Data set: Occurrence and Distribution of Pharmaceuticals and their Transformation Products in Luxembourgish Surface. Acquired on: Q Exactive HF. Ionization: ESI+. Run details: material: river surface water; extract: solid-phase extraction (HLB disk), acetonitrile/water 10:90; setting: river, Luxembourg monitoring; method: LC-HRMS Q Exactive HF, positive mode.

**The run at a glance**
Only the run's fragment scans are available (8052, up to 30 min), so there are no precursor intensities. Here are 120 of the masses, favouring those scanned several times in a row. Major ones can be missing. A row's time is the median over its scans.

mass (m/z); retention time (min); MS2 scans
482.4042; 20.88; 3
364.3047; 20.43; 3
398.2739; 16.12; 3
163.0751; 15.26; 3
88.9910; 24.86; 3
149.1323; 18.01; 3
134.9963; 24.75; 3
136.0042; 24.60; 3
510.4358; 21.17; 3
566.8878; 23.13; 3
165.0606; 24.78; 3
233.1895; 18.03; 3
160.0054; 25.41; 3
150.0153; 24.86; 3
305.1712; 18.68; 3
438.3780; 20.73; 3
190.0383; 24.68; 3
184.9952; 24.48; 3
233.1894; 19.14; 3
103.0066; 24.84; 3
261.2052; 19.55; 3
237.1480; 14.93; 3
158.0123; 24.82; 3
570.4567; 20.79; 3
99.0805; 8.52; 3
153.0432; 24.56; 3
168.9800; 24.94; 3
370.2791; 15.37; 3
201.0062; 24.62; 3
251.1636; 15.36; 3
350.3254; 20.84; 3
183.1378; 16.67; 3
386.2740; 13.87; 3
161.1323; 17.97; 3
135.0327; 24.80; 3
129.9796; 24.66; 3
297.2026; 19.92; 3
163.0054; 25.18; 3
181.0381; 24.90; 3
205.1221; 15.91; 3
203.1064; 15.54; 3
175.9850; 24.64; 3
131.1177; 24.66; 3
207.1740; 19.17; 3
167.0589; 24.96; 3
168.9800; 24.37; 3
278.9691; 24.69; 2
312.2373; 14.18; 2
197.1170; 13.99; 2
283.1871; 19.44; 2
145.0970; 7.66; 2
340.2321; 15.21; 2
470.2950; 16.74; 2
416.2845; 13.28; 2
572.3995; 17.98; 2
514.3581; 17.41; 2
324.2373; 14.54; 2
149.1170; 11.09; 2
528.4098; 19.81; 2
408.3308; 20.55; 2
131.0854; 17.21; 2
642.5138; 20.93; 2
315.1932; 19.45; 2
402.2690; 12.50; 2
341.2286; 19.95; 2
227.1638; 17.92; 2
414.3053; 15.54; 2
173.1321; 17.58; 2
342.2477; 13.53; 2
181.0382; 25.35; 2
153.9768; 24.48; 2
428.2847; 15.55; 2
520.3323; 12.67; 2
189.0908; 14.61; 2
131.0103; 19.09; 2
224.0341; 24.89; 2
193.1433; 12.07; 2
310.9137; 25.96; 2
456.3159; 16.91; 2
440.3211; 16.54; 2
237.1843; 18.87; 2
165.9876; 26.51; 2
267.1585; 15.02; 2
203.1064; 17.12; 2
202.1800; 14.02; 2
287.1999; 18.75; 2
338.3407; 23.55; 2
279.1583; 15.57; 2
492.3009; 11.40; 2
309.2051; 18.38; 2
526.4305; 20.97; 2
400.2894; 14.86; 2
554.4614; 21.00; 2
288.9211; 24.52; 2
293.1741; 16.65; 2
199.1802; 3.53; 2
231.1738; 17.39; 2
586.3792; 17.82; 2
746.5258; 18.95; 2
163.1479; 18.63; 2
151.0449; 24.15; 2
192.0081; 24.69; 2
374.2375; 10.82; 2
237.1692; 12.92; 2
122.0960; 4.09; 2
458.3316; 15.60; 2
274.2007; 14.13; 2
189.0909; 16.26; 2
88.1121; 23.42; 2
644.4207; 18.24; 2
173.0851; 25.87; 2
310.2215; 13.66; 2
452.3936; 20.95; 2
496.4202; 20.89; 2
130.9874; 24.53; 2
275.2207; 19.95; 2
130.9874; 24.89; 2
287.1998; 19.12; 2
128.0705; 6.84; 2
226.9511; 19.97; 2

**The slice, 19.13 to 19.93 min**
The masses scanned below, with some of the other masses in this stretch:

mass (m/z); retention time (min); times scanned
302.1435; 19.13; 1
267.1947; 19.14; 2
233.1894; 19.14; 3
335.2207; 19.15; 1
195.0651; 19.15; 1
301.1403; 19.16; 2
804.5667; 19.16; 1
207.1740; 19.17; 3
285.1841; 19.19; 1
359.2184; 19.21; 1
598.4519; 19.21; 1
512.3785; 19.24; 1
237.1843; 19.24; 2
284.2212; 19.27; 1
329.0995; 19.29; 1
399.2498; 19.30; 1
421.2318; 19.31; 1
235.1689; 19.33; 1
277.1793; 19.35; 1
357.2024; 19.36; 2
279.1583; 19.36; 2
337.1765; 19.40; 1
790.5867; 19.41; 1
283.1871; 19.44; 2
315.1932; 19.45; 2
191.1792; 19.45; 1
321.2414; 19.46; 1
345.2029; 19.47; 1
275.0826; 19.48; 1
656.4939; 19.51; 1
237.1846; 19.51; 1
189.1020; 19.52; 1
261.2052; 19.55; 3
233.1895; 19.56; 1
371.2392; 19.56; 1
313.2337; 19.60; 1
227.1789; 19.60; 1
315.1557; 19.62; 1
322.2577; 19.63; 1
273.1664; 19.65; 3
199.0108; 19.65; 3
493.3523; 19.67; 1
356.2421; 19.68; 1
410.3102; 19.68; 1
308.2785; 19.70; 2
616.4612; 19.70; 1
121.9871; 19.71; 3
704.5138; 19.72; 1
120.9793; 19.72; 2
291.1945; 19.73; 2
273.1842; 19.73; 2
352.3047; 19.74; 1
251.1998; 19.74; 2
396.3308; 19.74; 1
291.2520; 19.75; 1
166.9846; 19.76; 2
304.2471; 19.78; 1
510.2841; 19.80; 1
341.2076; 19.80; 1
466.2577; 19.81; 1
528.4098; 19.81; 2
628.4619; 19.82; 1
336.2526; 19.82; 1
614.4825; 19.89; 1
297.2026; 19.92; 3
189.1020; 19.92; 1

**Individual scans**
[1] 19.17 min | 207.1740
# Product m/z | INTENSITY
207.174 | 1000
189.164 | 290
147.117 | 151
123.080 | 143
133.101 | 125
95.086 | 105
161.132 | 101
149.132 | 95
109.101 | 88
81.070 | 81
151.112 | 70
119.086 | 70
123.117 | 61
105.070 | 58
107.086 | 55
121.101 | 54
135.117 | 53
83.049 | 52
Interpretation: Ion formula C14H23O+; adduct and structure open.
Fragment ions: 81.070 C6H9+ | 83.049 C5H7O+ | 95.086 C7H11+ | 105.070 C8H9+ | 107.086 C8H11+ | 109.101 C8H13+ (C6H10O lost) | 119.086 C9H11+ (C5H12O lost) | 121.101 C9H13+ (C5H10O lost) | 123.080 C8H11O+ (C6H12 lost) | 123.117 C9H15+ (C5H8O lost) | 133.101 C10H13+ (C4H10O lost) | 135.117 C10H15+ (C4H8O lost) | 147.117 C11H15+ (C3H8O lost) | 149.132 C11H17+ (C3H6O lost) | 151.112 C10H15O+ (C4H8 lost) | 161.132 C12H17+ (C2H6O lost) | 189.164 C14H21+ (H2O lost) | 207.174 C14H23O+ (precursor)

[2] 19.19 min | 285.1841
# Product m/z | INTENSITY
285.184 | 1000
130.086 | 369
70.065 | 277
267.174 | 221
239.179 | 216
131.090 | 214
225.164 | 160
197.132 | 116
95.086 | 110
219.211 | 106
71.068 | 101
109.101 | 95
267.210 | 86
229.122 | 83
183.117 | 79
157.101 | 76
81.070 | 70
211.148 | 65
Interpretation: Precursor loses H2O to 267.174, CH2O2 to 239.179, C4H8 to 229.122, C2H4O2 to 225.164. Fragments with one fitting formula: 157.101 C12H13+, 109.101 C8H13+, 95.086 C7H11+, 81.070 C6H9+, 70.065 C4H8N+. No confident formula. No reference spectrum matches.

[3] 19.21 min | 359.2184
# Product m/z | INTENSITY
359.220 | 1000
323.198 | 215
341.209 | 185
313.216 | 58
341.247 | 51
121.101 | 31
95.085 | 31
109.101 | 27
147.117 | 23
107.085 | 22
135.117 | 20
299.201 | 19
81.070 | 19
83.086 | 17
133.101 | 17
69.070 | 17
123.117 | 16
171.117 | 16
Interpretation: Likely formula C20H32O4 ([M+Na]+, ion C20H32NaO4+).
Ranked candidates for C20H32O4 [M+Na]+: Prostaglandin A1, CCCCCC(O)C=CC1C=CC(=O)C1CCCCCCC(=O)O, p=0.06 | CC1CCC2(C)C(CO)=CCCC2C1(C)CCC(=CC(=O)O)CO, p=0.04 | not listed, p=0.90
Fragment ions: 69.070 C5H9+ | 81.070 C6H9+ | 83.086 C6H11+ | 95.085 C7H11+ | 107.085 C8H11+ | 109.101 C8H13+ | 121.101 C9H13+ | 123.117 C9H15+ | 133.101 C10H13+ | 135.117 C10H15+ | 147.117 C11H15+ | 171.117 C13H15+ | 299.201 C20H27O2+ | 341.209 C20H30NaO3+ (H2O lost) | 359.220 C20H32NaO4+ (precursor)

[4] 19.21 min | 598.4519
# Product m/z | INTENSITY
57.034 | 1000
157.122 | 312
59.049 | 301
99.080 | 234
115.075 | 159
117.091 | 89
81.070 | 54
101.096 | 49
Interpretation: Likely formula C30H60O10 ([M+NH4]+, ion C30H64NO10+). Class: Organooxygen compounds.
Ranked candidates for C30H60O10 [M+NH4]+: C=CCOCC(C)OCC(C)OCC(C)OCC(C)OCC(C)OCC(C)OCC(C)OCC(C)OCC(C)O (in silico), p=0.18 | C=CCOC(C)COC(C)COC(C)COC(C)COC(C)COC(C)COC(C)COC(C)COC(C)CO (in silico), p=0.05 | not listed, p=0.77
Fragment ions: 57.034 C3H5O+ | 59.049 C3H7O+ | 81.070 C6H9+ | 99.080 C6H11O+ | 101.096 C6H13O+ | 115.075 C6H11O2+ | 117.091 C6H13O2+ | 157.122 C9H17O2+

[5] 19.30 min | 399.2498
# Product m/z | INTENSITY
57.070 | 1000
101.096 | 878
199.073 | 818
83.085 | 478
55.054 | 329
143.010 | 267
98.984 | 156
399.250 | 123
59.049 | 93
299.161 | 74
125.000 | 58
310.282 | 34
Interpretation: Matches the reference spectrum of Tri(butoxyethyl)phosphate. Formula C18H39O7P, ion [M+H]+, structure CCCCOCCOP(=O)(OCCOCCCC)OCCOCCCC. Compound class: Organic acids and derivatives > Organic phosphoric acids and derivatives.
Fragment ions: 55.054 C4H7+ | 57.070 C4H9+ | 59.049 C3H7O+ | 83.085 C6H11+ | 98.984 H4O4P+ | 101.096 C6H13O+ | 125.000 C2H6O4P+ | 143.010 C2H8O5P+ | 199.073 C6H16O5P+ | 299.161 C12H28O6P+ | 399.250 C18H40O7P+ (precursor)

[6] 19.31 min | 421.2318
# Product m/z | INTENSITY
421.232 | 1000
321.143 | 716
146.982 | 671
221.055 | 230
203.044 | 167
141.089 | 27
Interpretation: Appears at about the same time as scan 5, and the two masses fit one molecule, C18H39O7P, as [M+H]+ there and [M+Na]+ here. That would make the ion C18H39NaO7P+.
Ranked candidates for C18H39O7P [M+Na]+: Tri(butoxyethyl)phosphate, CCCCOCCOP(=O)(OCCOCCCC)OCCOCCCC, p=0.17 | not listed, p=0.83
Fragment ions: 146.982 C2H5NaO4P+ | 203.044 C6H13NaO4P+ | 221.055 C6H15NaO5P+ | 321.143 C12H27NaO6P+ | 421.232 C18H39NaO7P+ (precursor)

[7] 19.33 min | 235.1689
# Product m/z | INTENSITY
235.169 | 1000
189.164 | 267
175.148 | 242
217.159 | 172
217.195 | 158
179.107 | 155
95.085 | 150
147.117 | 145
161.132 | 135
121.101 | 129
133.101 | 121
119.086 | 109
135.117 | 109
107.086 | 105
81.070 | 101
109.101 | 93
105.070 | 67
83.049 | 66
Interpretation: Ion formula C15H23O2+; adduct and structure open.
Fragment ions: 81.070 C6H9+ | 83.049 C5H7O+ | 95.085 C7H11+ | 105.070 C8H9+ | 107.086 C8H11+ | 109.101 C8H13+ | 119.086 C9H11+ | 121.101 C9H13+ | 133.101 C10H13+ | 135.117 C10H15+ | 147.117 C11H15+ (C4H8O2 lost) | 161.132 C12H17+ (C3H6O2 lost) | 175.148 C13H19+ (C2H4O2 lost) | 179.107 C11H15O2+ (C4H8 lost) | 189.164 C14H21+ (CH2O2 lost) | 217.159 C15H21O+ (H2O lost) | 235.169 C15H23O2+ (precursor)

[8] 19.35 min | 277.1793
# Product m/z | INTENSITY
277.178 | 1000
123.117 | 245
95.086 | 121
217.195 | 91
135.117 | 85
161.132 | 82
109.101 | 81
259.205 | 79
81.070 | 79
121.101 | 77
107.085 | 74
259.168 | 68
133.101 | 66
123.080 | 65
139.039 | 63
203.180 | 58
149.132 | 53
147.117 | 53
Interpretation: Ion formula C17H25O3+; adduct and structure open.
Fragment ions: 81.070 C6H9+ | 95.086 C7H11+ | 107.085 C8H11+ | 109.101 C8H13+ | 121.101 C9H13+ | 123.080 C8H11O+ | 123.117 C9H15+ | 133.101 C10H13+ | 135.117 C10H15+ | 139.039 C7H7O3+ | 147.117 C11H15+ | 149.132 C11H17+ | 161.132 C12H17+ | 203.180 C15H23+ (C2H2O3 lost) | 259.168 C17H23O2+ (H2O lost) | 277.178 C17H25O3+ (precursor)

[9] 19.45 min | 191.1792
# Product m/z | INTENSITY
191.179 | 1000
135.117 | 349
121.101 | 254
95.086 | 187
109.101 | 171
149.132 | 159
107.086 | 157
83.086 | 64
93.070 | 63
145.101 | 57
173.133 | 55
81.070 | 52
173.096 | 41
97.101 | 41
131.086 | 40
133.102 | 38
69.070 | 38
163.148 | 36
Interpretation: Ion formula C14H23+; adduct and structure open.
Fragment ions: 69.070 C5H9+ | 81.070 C6H9+ | 83.086 C6H11+ | 93.070 C7H9+ (C7H14 lost) | 95.086 C7H11+ (C7H12 lost) | 97.101 C7H13+ (C7H10 lost) | 107.086 C8H11+ (C6H12 lost) | 109.101 C8H13+ (C6H10 lost) | 121.101 C9H13+ (C5H10 lost) | 133.102 C10H13+ (C4H10 lost) | 135.117 C10H15+ (C4H8 lost) | 149.132 C11H17+ (C3H6 lost) | 163.148 C12H19+ (C2H4 lost) | 191.179 C14H23+ (precursor)

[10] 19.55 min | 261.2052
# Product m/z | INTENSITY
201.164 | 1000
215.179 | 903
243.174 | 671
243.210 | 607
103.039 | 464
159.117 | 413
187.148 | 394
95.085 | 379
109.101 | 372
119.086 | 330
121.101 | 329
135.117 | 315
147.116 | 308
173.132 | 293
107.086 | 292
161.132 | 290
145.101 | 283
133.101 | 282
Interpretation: Fragments with one fitting formula: 103.039 C4H7O3+. No confident formula. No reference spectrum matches.

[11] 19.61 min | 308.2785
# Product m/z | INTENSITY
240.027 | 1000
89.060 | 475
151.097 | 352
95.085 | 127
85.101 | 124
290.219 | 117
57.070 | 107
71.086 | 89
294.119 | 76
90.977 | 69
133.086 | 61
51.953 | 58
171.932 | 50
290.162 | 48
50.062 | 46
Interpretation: Fragments with one fitting formula: 95.085 C7H11+, 89.060 C4H9O2+, 85.101 C6H13+, 71.086 C5H11+, 57.070 C4H9+. No confident formula. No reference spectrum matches.

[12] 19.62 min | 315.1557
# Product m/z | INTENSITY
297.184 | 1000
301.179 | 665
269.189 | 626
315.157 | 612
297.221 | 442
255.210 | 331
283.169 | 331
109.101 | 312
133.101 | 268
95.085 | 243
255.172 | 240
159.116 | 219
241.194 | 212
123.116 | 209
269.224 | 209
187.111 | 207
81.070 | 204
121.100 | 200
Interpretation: Likely formula C17H24O4 ([M+Na]+, ion C17H24NaO4+). This scan alone may not settle the call.
Fragment ions: 81.070 C6H9+ | 95.085 C7H11+ | 109.101 C8H13+ | 121.100 C9H13+ | 123.116 C9H15+ | 133.101 C10H13+ | 159.116 C12H15+ | 187.111 C13H15O+ | 315.157 C17H24NaO4+ (precursor)

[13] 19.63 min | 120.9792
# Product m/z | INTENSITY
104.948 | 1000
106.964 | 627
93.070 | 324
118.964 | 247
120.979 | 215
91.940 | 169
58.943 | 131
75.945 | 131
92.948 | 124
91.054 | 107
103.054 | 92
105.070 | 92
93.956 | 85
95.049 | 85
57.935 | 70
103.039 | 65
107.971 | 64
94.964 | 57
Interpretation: Likely inorganic or metal-containing ion.

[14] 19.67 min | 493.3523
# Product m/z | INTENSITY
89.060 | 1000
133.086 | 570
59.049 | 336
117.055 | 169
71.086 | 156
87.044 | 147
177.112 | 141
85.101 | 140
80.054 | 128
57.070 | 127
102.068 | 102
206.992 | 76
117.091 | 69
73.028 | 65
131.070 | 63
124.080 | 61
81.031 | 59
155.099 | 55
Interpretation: Candidate ion formulas, none certain: C29H49O6+, score 0.78. Assuming C29H49O6+: assigned ions: 131.070 C6H11O3+, 117.091 C6H13O2+, 117.055 C5H9O3+, 87.044 C4H7O2+, 85.101 C6H13+, 73.028 C3H5O2+, 71.086 C5H11+, 59.049 C3H7O+, 57.070 C4H9+. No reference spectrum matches.

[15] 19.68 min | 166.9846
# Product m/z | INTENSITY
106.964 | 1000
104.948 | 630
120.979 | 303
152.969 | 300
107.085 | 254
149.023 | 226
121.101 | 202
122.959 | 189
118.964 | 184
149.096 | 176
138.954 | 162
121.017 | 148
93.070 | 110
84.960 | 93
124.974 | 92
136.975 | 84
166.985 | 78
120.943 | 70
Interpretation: Likely inorganic or metal-containing ion.

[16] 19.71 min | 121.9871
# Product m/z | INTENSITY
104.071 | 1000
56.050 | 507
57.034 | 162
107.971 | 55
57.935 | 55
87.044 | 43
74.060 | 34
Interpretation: Likely inorganic or metal-containing ion. This scan alone may not settle the call.

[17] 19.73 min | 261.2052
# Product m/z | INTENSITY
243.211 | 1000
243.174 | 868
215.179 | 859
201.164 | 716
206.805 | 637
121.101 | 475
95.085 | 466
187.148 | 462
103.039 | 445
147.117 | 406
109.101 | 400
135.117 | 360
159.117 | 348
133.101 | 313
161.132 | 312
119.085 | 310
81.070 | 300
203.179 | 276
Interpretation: Fragments with one fitting formula: 103.039 C4H7O3+. No confident formula. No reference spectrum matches.

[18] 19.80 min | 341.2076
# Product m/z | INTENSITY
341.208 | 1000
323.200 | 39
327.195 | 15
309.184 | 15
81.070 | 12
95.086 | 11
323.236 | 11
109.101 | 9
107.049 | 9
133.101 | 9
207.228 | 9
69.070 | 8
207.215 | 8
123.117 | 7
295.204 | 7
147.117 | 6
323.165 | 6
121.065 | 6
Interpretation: Best ion formula, uncertain: C20H30NaO3+. This scan alone may not settle the call.
Ranked candidates for C20H30O3 [M+Na]+: Coronarin D, C=C1CCC2C(C)(C)CCCC2(C)C1CC=C1CC(O)OC1=O, p=0.09 | Coronarin C, C=C1CCC2C(C)(C)CCCC2(C)C1CCC1=CC(O)OC1=O, p=0.05 | Taylor D, CC1C(=O)C2=CC1CCC(=O)C1(C)CCCC(C)(C)C1CC2O, p=0.03 | not listed, p=0.83
Fragment ions: 69.070 C5H9+ | 81.070 C6H9+ | 95.086 C7H11+ | 107.049 C7H7O+ | 109.101 C8H13+ | 121.065 C8H9O+ | 123.117 C9H15+ | 133.101 C10H13+ | 147.117 C11H15+ | 295.204 C19H28NaO+ (CH2O2 lost) | 323.200 C20H28NaO2+ (H2O lost) | 341.208 C20H30NaO3+ (precursor)

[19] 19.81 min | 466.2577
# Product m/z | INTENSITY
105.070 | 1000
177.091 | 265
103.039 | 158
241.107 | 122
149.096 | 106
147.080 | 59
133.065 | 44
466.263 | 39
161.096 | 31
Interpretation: Likely formula C28H32O5 ([M+NH4]+, ion C28H36NO5+).
Fragment ions: 103.039 C4H7O3+ | 105.070 C8H9+ | 133.065 C9H9O+ | 147.080 C10H11O+ | 149.096 C10H13O+ | 177.091 C11H13O2+ | 241.107 C12H17O5+ | 466.263 C28H36NO5+ (precursor)

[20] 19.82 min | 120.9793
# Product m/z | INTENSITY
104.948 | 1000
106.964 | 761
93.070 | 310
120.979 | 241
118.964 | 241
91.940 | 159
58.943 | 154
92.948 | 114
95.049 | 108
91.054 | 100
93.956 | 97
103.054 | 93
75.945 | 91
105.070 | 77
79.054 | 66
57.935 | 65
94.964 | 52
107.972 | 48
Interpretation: Likely inorganic or metal-containing ion.

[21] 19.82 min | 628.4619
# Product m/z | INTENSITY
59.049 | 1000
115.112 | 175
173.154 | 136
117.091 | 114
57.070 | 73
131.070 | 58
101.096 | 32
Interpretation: Best ion formula, uncertain: C31H66NO11+. This spectrum alone may not be enough to confirm it.
Ranked candidates for C31H62O11 [M+NH4]+: CCCCCCCCCCCCCOCCOCCOCCOCCOCCOCCOCCOCCOCC(=O)O, p=0.26 | not listed, p=0.74
Fragment ions: 57.070 C4H9+ | 59.049 C3H7O+ | 115.112 C7H15O+ | 117.091 C6H13O2+ | 131.070 C6H11O3+ | 173.154 C10H21O2+

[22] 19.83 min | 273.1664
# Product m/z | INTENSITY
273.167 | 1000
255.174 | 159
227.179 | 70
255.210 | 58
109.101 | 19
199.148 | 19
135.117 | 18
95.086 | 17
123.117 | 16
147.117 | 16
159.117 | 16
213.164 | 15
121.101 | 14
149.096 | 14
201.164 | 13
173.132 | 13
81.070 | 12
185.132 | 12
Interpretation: Fragments with one fitting formula: 173.132 C13H17+, 159.117 C12H15+, 147.117 C11H15+, 135.117 C10H15+, 123.117 C9H15+, 121.101 C9H13+, 109.101 C8H13+, 95.086 C7H11+, 81.070 C6H9+. No confident formula. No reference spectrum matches.

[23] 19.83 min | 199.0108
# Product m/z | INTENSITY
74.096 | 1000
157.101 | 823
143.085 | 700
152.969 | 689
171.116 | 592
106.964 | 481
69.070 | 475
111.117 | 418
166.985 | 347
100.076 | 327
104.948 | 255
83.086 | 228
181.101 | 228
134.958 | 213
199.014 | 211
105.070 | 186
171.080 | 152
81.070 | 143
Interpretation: Likely nickel adduct ion: NiC4H13O5+.

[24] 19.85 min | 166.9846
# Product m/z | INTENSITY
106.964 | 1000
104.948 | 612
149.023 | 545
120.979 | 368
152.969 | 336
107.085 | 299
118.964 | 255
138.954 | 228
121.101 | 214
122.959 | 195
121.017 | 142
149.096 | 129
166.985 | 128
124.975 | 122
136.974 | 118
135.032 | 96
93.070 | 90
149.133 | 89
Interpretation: Likely inorganic or metal-containing ion.

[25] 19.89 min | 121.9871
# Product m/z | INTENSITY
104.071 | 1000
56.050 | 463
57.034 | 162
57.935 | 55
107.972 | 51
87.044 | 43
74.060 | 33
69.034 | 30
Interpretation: Likely inorganic or metal-containing ion. This scan alone may not settle the call.

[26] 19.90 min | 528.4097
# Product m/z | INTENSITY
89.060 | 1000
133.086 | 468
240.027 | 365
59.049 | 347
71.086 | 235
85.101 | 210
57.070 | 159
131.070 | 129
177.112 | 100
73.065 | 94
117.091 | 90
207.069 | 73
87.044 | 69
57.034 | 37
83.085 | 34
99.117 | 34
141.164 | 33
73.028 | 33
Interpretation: Tentatively CCCCCCCCCCOCCOCCOCCOCCOCCOCCOCCOCCO or a related isomer (C26H54O9, [M+NH4]+). Class: Organooxygen compounds.
Fragment ions: 57.070 C4H9+ | 59.049 C3H7O+ | 71.086 C5H11+ | 73.065 C4H9O+ | 85.101 C6H13+ | 87.044 C4H7O2+ | 89.060 C4H9O2+ | 117.091 C6H13O2+ | 131.070 C6H11O3+ | 133.086 C6H13O3+ | 177.112 C8H17O4+

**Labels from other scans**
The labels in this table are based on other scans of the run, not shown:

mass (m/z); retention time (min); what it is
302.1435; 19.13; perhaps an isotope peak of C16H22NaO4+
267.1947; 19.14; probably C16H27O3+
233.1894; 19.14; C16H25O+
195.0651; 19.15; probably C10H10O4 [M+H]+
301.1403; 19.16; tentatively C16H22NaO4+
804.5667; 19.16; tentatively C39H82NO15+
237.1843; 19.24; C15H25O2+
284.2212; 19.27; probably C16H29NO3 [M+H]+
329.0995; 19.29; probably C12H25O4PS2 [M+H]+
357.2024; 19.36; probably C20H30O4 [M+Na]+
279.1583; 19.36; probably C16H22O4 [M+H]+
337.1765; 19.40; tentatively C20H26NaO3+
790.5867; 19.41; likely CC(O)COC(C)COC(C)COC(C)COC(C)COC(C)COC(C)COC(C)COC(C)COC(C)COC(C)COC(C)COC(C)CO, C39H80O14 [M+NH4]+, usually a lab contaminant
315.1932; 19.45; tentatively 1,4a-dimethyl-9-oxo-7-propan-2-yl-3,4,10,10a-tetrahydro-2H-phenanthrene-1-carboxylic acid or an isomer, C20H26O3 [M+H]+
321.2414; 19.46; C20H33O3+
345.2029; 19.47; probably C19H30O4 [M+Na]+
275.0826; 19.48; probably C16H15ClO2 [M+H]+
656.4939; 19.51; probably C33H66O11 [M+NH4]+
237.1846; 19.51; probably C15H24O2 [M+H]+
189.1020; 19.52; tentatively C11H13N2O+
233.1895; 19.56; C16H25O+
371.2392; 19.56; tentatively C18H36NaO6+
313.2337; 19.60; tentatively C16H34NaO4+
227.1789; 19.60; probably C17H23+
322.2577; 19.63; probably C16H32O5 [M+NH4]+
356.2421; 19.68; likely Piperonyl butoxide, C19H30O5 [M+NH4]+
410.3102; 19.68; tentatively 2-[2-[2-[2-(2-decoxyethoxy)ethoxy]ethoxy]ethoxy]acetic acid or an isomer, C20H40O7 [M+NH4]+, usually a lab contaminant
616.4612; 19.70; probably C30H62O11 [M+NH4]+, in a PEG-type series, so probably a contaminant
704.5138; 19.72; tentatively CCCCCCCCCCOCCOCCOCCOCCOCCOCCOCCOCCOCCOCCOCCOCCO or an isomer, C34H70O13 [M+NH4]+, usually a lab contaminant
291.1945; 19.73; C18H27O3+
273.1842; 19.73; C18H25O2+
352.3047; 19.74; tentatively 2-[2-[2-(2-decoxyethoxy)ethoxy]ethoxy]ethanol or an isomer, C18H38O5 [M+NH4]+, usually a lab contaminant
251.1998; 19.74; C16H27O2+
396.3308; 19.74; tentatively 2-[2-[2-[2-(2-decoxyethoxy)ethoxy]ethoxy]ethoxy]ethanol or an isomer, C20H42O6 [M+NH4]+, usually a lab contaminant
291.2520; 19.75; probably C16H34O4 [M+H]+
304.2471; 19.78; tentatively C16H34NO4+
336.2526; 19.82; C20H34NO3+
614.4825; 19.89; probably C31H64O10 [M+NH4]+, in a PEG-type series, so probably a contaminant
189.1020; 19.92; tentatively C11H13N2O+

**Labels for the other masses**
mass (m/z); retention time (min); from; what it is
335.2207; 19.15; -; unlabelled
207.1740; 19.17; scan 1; C14H23O+
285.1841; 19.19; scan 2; unlabelled
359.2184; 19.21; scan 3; probably C20H32O4 [M+Na]+
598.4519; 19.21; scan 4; probably C30H60O10 [M+NH4]+
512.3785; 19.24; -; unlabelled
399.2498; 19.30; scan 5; putatively Tri(butoxyethyl)phosphate, C18H39O7P [M+H]+, usually a lab contaminant
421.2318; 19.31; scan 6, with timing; probably [M+Na]+ of the molecule that gives 399.2498 (putatively Tri(butoxyethyl)phosphate), usually a lab contaminant
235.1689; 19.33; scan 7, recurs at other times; C15H23O2+ (perhaps background, or a peak's tail)
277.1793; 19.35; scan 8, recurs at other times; C17H25O3+ (perhaps background, or a peak's tail)
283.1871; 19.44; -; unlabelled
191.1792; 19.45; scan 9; C14H23+
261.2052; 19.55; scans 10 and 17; unlabelled
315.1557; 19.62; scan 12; probably C17H24O4 [M+Na]+
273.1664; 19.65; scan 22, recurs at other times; unlabelled (perhaps background, or a peak's tail)
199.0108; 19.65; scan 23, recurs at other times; probably a nickel adduct ion (perhaps background, or a peak's tail)
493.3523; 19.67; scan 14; unlabelled
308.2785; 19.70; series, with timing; probably [M+NH4]+ of the molecule that gives 291.2520 (C16H34O4)
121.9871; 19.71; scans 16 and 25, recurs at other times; probably an inorganic or metal-containing ion (perhaps background, or a peak's tail)
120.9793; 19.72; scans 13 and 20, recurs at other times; probably an inorganic or metal-containing ion (perhaps background, or a peak's tail)
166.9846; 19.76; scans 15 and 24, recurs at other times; probably an inorganic or metal-containing ion (perhaps background, or a peak's tail)
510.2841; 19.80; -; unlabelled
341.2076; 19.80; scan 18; tentatively C20H30NaO3+
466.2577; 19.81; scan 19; probably C28H32O5 [M+NH4]+
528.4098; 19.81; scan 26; tentatively CCCCCCCCCCOCCOCCOCCOCCOCCOCCOCCOCCO or an isomer, C26H54O9 [M+NH4]+, usually a lab contaminant
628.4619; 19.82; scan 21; tentatively C31H66NO11+
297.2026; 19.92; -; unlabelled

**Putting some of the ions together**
- At 19.30 min, 2 masses probably come from one molecule, putatively Tri(butoxyethyl)phosphate (C18H39O7P), usually a lab contaminant: 399.2498 [M+H]+ and 421.2318 [M+Na]+.
- At 19.75 min, 2 masses probably come from one molecule, C16H34O4: 291.2520 [M+H]+ and 308.2785 [M+NH4]+.